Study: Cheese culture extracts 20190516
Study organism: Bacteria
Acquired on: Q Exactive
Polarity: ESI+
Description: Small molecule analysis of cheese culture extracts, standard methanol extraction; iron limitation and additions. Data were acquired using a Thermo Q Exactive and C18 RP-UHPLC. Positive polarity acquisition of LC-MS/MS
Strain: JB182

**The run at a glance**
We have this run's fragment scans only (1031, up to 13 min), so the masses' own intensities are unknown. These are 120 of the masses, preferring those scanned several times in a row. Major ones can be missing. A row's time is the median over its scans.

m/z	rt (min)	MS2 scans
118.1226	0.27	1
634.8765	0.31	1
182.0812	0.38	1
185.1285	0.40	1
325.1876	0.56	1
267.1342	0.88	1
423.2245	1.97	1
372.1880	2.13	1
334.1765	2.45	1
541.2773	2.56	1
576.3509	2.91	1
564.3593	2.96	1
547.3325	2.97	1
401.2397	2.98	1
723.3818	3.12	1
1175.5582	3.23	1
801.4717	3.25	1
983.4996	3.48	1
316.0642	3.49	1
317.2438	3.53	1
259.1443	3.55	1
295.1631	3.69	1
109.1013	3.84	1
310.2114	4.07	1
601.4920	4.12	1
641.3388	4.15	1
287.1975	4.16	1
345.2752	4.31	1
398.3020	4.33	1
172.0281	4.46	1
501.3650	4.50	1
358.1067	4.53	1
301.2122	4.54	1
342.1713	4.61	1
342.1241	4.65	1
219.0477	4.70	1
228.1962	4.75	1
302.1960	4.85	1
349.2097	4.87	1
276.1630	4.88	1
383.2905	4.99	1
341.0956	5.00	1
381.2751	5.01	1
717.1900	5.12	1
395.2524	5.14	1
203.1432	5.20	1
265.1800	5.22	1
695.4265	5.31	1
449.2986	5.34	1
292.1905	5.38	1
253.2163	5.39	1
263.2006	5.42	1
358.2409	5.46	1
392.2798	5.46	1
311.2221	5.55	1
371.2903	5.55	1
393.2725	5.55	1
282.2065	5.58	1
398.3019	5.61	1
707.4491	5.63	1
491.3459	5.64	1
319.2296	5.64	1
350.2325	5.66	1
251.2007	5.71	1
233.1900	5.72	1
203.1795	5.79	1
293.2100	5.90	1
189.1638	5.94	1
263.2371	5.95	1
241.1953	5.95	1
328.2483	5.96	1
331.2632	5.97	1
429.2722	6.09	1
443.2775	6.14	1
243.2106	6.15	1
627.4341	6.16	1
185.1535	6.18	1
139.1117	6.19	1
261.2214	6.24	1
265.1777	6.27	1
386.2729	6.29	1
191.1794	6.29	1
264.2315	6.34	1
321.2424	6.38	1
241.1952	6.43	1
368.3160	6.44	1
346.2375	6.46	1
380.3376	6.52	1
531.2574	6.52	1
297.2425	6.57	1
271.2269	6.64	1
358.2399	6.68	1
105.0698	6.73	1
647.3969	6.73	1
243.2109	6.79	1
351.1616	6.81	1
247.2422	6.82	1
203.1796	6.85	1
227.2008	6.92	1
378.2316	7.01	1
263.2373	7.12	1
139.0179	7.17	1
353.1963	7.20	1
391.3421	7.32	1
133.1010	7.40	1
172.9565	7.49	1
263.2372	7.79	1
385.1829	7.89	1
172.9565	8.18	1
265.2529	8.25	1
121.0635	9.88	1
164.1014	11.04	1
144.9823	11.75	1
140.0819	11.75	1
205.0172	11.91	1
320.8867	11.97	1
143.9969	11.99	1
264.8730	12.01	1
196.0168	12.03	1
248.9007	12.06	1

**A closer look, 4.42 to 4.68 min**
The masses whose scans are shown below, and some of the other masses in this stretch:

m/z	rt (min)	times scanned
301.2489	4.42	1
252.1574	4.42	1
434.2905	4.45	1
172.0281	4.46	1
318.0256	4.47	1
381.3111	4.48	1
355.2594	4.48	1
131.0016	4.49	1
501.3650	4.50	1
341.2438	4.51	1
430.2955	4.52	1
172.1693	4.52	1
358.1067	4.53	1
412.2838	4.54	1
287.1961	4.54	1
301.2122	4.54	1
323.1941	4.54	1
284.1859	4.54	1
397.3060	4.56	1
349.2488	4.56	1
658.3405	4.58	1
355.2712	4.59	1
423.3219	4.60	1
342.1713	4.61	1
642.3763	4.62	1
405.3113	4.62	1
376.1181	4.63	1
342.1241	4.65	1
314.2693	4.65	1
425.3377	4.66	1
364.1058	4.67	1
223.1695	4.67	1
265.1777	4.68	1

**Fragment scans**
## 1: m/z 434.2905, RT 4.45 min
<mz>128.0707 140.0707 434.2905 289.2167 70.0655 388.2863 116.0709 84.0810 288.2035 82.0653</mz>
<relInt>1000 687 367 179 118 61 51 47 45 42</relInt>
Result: The ion is C25H40NO5+.
Peak formulas, by exact mass:
70.0655 = C4H8N+
82.0653 = C5H8N+
84.0810 = C5H10N+
116.0709 = C5H10NO2+
128.0707 = C6H10NO2+
140.0707 = C7H10NO2+
289.2167 = C19H29O2+
434.2905 = C25H40NO5+ precursor

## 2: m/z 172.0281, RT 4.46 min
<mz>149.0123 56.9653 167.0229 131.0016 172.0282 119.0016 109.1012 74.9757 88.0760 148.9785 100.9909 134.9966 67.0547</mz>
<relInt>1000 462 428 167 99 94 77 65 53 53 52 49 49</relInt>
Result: Likely calcium adduct ion: CaC6H9N2Na+.

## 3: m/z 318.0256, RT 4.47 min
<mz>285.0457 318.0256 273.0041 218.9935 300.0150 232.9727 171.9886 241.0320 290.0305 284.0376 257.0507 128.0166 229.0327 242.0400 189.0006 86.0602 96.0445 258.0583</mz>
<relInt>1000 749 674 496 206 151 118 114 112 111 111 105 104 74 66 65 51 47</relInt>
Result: Ion formula probably C15H12NO3S2+.
Peak formulas, by exact mass:
96.0445 = C5H6NO+
128.0166 = C5H6NOS+
171.9886 = C6H6NOS2+
218.9935 = C11H7OS2+ (C4H5NO2 lost)
229.0327 = C13H9O2S+ (C2H3NOS lost)
241.0320 = C14H9O2S+ (CH3NOS lost)
257.0507 = C14H11NO2S+•
258.0583 = C14H12NO2S+ (COS lost)
273.0041 = C14H9O2S2+ (CH3NO lost)
284.0376 = C15H10NO3S+ (H2S lost)
285.0457 = C15H11NO3S+•
290.0305 = C14H12NO2S2+ (CO lost)
300.0150 = C15H10NO2S2+ (H2O lost)
318.0256 = C15H12NO3S2+ precursor

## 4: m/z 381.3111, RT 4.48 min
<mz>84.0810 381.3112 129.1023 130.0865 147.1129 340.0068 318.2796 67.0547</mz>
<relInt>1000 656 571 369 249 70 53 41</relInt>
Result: C22H41N2O3+; most likely C22H40N2O3 as [M+H]+. No structure assigned. Likely class: Carboxylic acids and derivatives.
Peak formulas, by exact mass:
67.0547 = C5H7+
84.0810 = C5H10N+
129.1023 = C6H13N2O+
130.0865 = C6H12NO2+
147.1129 = C6H15N2O2+
318.2796 = C21H36NO+ (CH5NO2 lost)
381.3112 = C22H41N2O3+ precursor

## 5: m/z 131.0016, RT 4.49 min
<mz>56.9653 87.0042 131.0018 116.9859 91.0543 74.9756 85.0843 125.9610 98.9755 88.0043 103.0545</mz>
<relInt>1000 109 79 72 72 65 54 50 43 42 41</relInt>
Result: Reads as inorganic or metal-containing ion.

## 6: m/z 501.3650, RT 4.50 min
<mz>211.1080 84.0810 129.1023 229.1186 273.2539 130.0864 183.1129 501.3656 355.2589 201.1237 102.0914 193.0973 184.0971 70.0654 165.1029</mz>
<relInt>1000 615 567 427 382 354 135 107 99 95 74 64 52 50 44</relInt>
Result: Low-mass fragments fit 130.0864 C6H12NO2+, 129.1023 C6H13N2O+, 102.0914 C5H12NO+, 84.0810 C5H10N+, 70.0654 C4H8N+. Possible markers: 84.0810 (lysine or pipecolate immonium). Tentative formulas, best first: C25H49N4O6+ 0.42. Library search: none.

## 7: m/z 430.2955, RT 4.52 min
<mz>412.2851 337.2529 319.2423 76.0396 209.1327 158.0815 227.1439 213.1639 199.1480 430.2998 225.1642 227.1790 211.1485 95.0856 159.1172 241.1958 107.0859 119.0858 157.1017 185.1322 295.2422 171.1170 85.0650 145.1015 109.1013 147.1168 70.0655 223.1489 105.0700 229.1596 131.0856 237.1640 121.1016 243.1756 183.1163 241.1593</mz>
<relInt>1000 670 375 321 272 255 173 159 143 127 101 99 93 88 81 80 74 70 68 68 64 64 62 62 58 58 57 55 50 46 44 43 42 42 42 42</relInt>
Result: Level 2: glycocholic acid | C26H43NO6 | [M+H-2H2O]+ | CC(CCC(=O)NCC(=O)O)C1CCC2C3C(O)CC4CC(O)CCC4(C)C3CC(O)C12C.
Peak formulas, by exact mass:
76.0396 = C2H6NO2+
85.0650 = C5H9O+
95.0856 = C7H11+
105.0700 = C8H9+
107.0859 = C8H11+
109.1013 = C8H13+
119.0858 = C9H11+
121.1016 = C9H13+
131.0856 = C10H11+
145.1015 = C11H13+
147.1168 = C11H15+
157.1017 = C12H13+
158.0815 = C7H12NO3+ from *C(C)CCC(=O)NCC(=O)O
159.1172 = C12H15+
171.1170 = C13H15+
183.1163 = C14H15+
185.1322 = C14H17+
199.1480 = C15H19+
209.1327 = C16H17+
211.1485 = C16H19+
213.1639 = C16H21+
223.1489 = C17H19+
225.1642 = C17H21+
227.1439 = C16H19O+
227.1790 = C17H23+
229.1596 = C16H21O+
237.1640 = C18H21+
241.1593 = C17H21O+
241.1958 = C18H25+
295.2422 = C22H31+
319.2423 = C24H31+
337.2529 = C24H33O+ (C2H7NO3 lost)
412.2851 = C26H38NO3+ (H2O lost)
430.2998 = C26H40NO4+ precursor

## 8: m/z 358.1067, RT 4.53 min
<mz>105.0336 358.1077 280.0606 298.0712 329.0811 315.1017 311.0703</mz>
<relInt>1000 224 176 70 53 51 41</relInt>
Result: Ion formula probably C22H16NO4+.
Peak formulas, by exact mass:
105.0336 = C7H5O+
280.0606 = C16H10NO4+ (C6H6 lost)
311.0703 = C21H11O3+ (CH5NO lost)
315.1017 = C21H15O3+ (HNCO lost)
329.0811 = C21H13O4+ (CH3N lost)
358.1077 = C22H16NO4+ precursor

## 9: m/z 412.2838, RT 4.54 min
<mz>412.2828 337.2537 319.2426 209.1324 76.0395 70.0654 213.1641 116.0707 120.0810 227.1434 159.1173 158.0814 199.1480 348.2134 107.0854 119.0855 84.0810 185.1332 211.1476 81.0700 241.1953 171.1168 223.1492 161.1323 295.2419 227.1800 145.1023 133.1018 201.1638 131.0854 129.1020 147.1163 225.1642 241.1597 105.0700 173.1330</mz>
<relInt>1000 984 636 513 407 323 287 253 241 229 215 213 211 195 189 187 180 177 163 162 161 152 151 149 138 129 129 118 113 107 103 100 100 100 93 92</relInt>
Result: The ion is C26H38NO3+. Likely class: Steroids and steroid derivatives.
Peak formulas, by exact mass:
70.0654 = C4H8N+
76.0395 = C2H6NO2+
81.0700 = C6H9+
84.0810 = C5H10N+
105.0700 = C8H9+
107.0854 = C8H11+
116.0707 = C5H10NO2+
119.0855 = C9H11+
120.0810 = C8H10N+
131.0854 = C10H11+
133.1018 = C10H13+
147.1163 = C11H15+
158.0814 = C7H12NO3+
159.1173 = C12H15+
161.1323 = C12H17+
171.1168 = C13H15+
173.1330 = C13H17+
185.1332 = C14H17+
199.1480 = C15H19+
201.1638 = C15H21+
209.1324 = C16H17+
211.1476 = C16H19+
213.1641 = C16H21+
223.1492 = C17H19+
225.1642 = C17H21+
227.1434 = C16H19O+
227.1800 = C17H23+
241.1597 = C17H21O+
241.1953 = C18H25+
295.2419 = C22H31+
319.2426 = C24H31+ (C2H7NO3 lost)
337.2537 = C24H33O+ (C2H5NO2 lost)
412.2828 = C26H38NO3+ precursor

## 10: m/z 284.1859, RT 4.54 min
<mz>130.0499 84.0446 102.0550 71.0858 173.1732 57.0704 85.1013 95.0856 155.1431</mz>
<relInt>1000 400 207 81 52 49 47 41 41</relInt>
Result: Likely Glu-C10:0, CCCCCCCCCC(=O)NC(CCC(=O)O)C(=O)O (C15H27NO5, [M+H-H2O]+). Likely class: Carboxylic acids and derivatives.
Chance of each structure for C15H27NO5 [M+H-H2O]+:
Glu-C10:0, CCCCCCCCCC(=O)NC(CCC(=O)O)C(=O)O (0.90)
none of these (0.10)
Peak formulas, by exact mass:
57.0704 = C4H9+ from *CCCC
71.0858 = C5H11+ from *CCCCC
84.0446 = C4H6NO+
85.1013 = C6H13+ from *CCCCCC
95.0856 = C7H11+
102.0550 = C4H8NO2+
130.0499 = C5H8NO3+
155.1431 = C10H19O+ from *C(=O)CCCCCCCCC

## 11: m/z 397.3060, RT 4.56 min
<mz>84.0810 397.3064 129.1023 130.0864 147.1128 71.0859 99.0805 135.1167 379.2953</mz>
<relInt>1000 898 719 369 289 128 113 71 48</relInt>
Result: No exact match. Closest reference: FA 12:1 amide of lysine ([M+H]+ 327.2642), shifted by +70.0419 (+C4H6O). (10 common, 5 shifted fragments) Formula C22H40N2O4, [M+H]+.
Peak formulas, by exact mass:
84.0810 = C5H10N+
129.1023 = C6H13N2O+
130.0864 = C6H12NO2+
147.1128 = C6H15N2O2+
379.2953 = C22H39N2O3+ (H2O lost)
397.3064 = C22H41N2O4+ precursor

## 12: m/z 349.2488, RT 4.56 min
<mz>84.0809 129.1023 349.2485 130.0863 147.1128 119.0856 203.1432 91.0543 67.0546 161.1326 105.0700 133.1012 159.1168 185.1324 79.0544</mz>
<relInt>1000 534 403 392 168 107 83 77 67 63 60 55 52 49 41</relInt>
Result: C20H32N2O3, seen as [M+H]+: FA 14:4 amide of lysine.
Peak formulas, by exact mass:
67.0546 = C5H7+
79.0544 = C6H7+
84.0809 = C5H10N+
91.0543 = C7H7+
105.0700 = C8H9+
119.0856 = C9H11+
129.1023 = C6H13N2O+
130.0863 = C6H12NO2+
133.1012 = C10H13+
147.1128 = C6H15N2O2+
159.1168 = C12H15+
161.1326 = C12H17+
185.1324 = C14H17+
203.1432 = C14H19O+
349.2485 = C20H33N2O3+ precursor

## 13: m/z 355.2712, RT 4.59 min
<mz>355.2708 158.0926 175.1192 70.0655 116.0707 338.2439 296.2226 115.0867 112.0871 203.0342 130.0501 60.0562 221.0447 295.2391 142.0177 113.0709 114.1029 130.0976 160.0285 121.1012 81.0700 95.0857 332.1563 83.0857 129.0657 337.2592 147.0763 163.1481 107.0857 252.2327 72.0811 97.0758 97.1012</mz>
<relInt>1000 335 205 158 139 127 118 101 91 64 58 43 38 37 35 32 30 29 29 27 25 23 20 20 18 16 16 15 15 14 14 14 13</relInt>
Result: C18H35N4O3+; most likely C18H34N4O3 as [M+H]+. No structure assigned. Likely class: Carboxylic acids and derivatives.
Peak formulas, by exact mass:
70.0655 = C4H8N+
72.0811 = C4H10N+
81.0700 = C6H9+
83.0857 = C6H11+
95.0857 = C7H11+
97.0758 = C5H9N2+
97.1012 = C7H13+
107.0857 = C8H11+
112.0871 = C5H10N3+
113.0709 = C5H9N2O+
114.1029 = C5H12N3+
115.0867 = C5H11N2O+
116.0707 = C5H10NO2+
121.1012 = C9H13+
129.0657 = C5H9N2O2+
130.0501 = C5H8NO3+
130.0976 = C5H12N3O+
147.0763 = C5H11N2O3+
158.0926 = C6H12N3O2+
163.1481 = C12H19+
175.1192 = C6H15N4O2+
252.2327 = C16H30NO+
295.2391 = C17H31N2O2+ (CH4N2O lost)
296.2226 = C17H30NO3+ (CH5N3 lost)
337.2592 = C18H33N4O2+ (H2O lost)
338.2439 = C18H32N3O3+ (NH3 lost)
355.2708 = C18H35N4O3+ precursor

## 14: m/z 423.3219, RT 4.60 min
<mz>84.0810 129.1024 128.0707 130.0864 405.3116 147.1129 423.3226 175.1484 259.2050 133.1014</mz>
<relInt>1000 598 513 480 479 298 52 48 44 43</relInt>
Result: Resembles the [M+H]+ spectrum of FA 16:3 amide of lysine (m/z 379.2955); the precursor differs by +C2H4O. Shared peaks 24, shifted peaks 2. So [M+H]+ of C24H42N2O4. The formula is firmer than the structure.
Peak formulas, by exact mass:
84.0810 = C5H10N+
128.0707 = C6H10NO2+
129.1024 = C6H13N2O+
130.0864 = C6H12NO2+
133.1014 = C10H13+
147.1129 = C6H15N2O2+
259.2050 = C18H27O+
405.3116 = C24H41N2O3+ (H2O lost)
423.3226 = C24H43N2O4+ precursor

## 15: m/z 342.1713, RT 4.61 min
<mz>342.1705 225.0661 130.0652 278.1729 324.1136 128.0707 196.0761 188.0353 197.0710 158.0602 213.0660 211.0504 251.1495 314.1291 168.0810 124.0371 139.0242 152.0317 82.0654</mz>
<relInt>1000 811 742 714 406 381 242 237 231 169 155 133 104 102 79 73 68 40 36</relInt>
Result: Ion formula probably C20H24NO4+.

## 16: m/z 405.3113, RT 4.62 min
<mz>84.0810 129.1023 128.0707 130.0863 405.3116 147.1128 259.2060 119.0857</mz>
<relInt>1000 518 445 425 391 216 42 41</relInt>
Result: Elutes with scan 14, and together they fit one molecule, C24H42N2O4, as [M+H]+ there and [M+H-H2O]+ here. Without that clue: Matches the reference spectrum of FA 18:4 amide of lysine: C24H40N2O3, ion [M+H]+.
Peak formulas, by exact mass:
84.0810 = C5H10N+
119.0857 = C9H11+
128.0707 = C6H10NO2+
129.1023 = C6H13N2O+
130.0863 = C6H12NO2+
147.1128 = C6H15N2O2+
259.2060 = C18H27O+
405.3116 = C24H41N2O3+ precursor

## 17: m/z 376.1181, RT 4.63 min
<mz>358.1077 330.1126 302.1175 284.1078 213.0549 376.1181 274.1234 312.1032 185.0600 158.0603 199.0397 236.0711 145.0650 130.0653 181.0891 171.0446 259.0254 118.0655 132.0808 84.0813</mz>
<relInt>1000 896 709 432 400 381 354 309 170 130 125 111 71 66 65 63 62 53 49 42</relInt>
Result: C22H18NO5+; most likely C22H17NO5 as [M+H]+. No structure assigned.
Peak formulas, by exact mass:
118.0655 = C8H8N+
130.0653 = C9H8N+
132.0808 = C9H10N+
145.0650 = C10H9O+
158.0603 = C10H8NO+
171.0446 = C11H7O2+
185.0600 = C12H9O2+
199.0397 = C12H7O3+
213.0549 = C13H9O3+
236.0711 = C15H10NO2+
274.1234 = C19H16NO+
284.1078 = C20H14NO+ (C2H4O4 lost)
302.1175 = C20H16NO2+ (C2H2O3 lost)
312.1032 = C21H14NO2+ (CH2O2 + H2O lost)
330.1126 = C21H16NO3+ (CH2O2 lost)
358.1077 = C22H16NO4+ (H2O lost)
376.1181 = C22H18NO5+ precursor

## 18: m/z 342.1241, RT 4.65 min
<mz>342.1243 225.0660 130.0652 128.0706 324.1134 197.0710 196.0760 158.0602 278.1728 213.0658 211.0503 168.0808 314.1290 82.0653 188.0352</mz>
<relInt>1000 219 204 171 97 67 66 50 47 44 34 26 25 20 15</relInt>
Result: C21H16N3O2+; most likely C21H15N3O2 as [M+H]+. No structure assigned.
Peak formulas, by exact mass:
82.0653 = C5H8N+
130.0652 = C9H8N+
158.0602 = C10H8NO+
168.0808 = C12H10N+
196.0760 = C13H10NO+
197.0710 = C12H9N2O+
211.0503 = C12H7N2O2+
213.0658 = C12H9N2O2+
225.0660 = C13H9N2O2+
314.1290 = C20H16N3O+ (CO lost)
324.1134 = C21H14N3O+ (H2O lost)
342.1243 = C21H16N3O2+ precursor

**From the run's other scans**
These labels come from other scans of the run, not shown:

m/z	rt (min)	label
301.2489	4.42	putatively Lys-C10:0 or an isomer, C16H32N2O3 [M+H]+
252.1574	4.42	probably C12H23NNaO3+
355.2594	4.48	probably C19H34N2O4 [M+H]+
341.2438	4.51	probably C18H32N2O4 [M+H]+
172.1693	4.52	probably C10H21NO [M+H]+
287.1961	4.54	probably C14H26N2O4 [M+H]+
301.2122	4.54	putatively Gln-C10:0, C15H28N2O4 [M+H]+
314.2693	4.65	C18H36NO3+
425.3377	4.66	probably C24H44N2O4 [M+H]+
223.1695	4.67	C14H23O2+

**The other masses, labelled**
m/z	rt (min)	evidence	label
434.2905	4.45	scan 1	C25H40NO5+
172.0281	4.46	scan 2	probably a calcium adduct ion
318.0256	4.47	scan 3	tentatively C15H12NO3S2+
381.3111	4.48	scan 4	probably C22H40N2O3 [M+H]+
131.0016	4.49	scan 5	probably an inorganic or metal-containing ion
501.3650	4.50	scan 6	unknown
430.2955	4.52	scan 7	putatively glycocholic acid, C26H43NO6 [M+H-2H2O]+
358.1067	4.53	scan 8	tentatively C22H16NO4+
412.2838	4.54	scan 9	C26H38NO3+
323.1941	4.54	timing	probably [M+Na]+ of the molecule that gives 301.2122 (putatively Gln-C10:0)
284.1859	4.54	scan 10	likely Glu-C10:0, C15H27NO5 [M+H-H2O]+
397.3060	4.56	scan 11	probably C22H40N2O4 [M+H]+
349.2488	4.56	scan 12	putatively FA 14:4 amide of lysine, C20H32N2O3 [M+H]+
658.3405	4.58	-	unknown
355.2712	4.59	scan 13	probably C18H34N4O3 [M+H]+
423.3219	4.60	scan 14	probably C24H42N2O4 [M+H]+
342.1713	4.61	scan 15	tentatively C20H24NO4+
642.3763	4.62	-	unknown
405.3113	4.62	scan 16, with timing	putatively FA 18:4 amide of lysine, C24H40N2O3 [M+H]+, though it may just be [M+H-H2O]+ of the molecule that gives 423.3219 (C24H42N2O4)
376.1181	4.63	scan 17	probably C22H17NO5 [M+H]+
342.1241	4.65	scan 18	probably C21H15N3O2 [M+H]+
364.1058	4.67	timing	probably [M+Na]+ of the molecule that gives 342.1241 (C21H15N3O2)
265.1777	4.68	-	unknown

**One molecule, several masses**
- At 4.54 min, 2 masses probably come from one molecule, putatively Gln-C10:0 (C15H28N2O4): 301.2122 [M+H]+ and 323.1941 [M+Na]+.
- At 4.65 min, 2 masses probably come from one molecule, C21H15N3O2: 342.1241 [M+H]+ and 364.1058 [M+Na]+.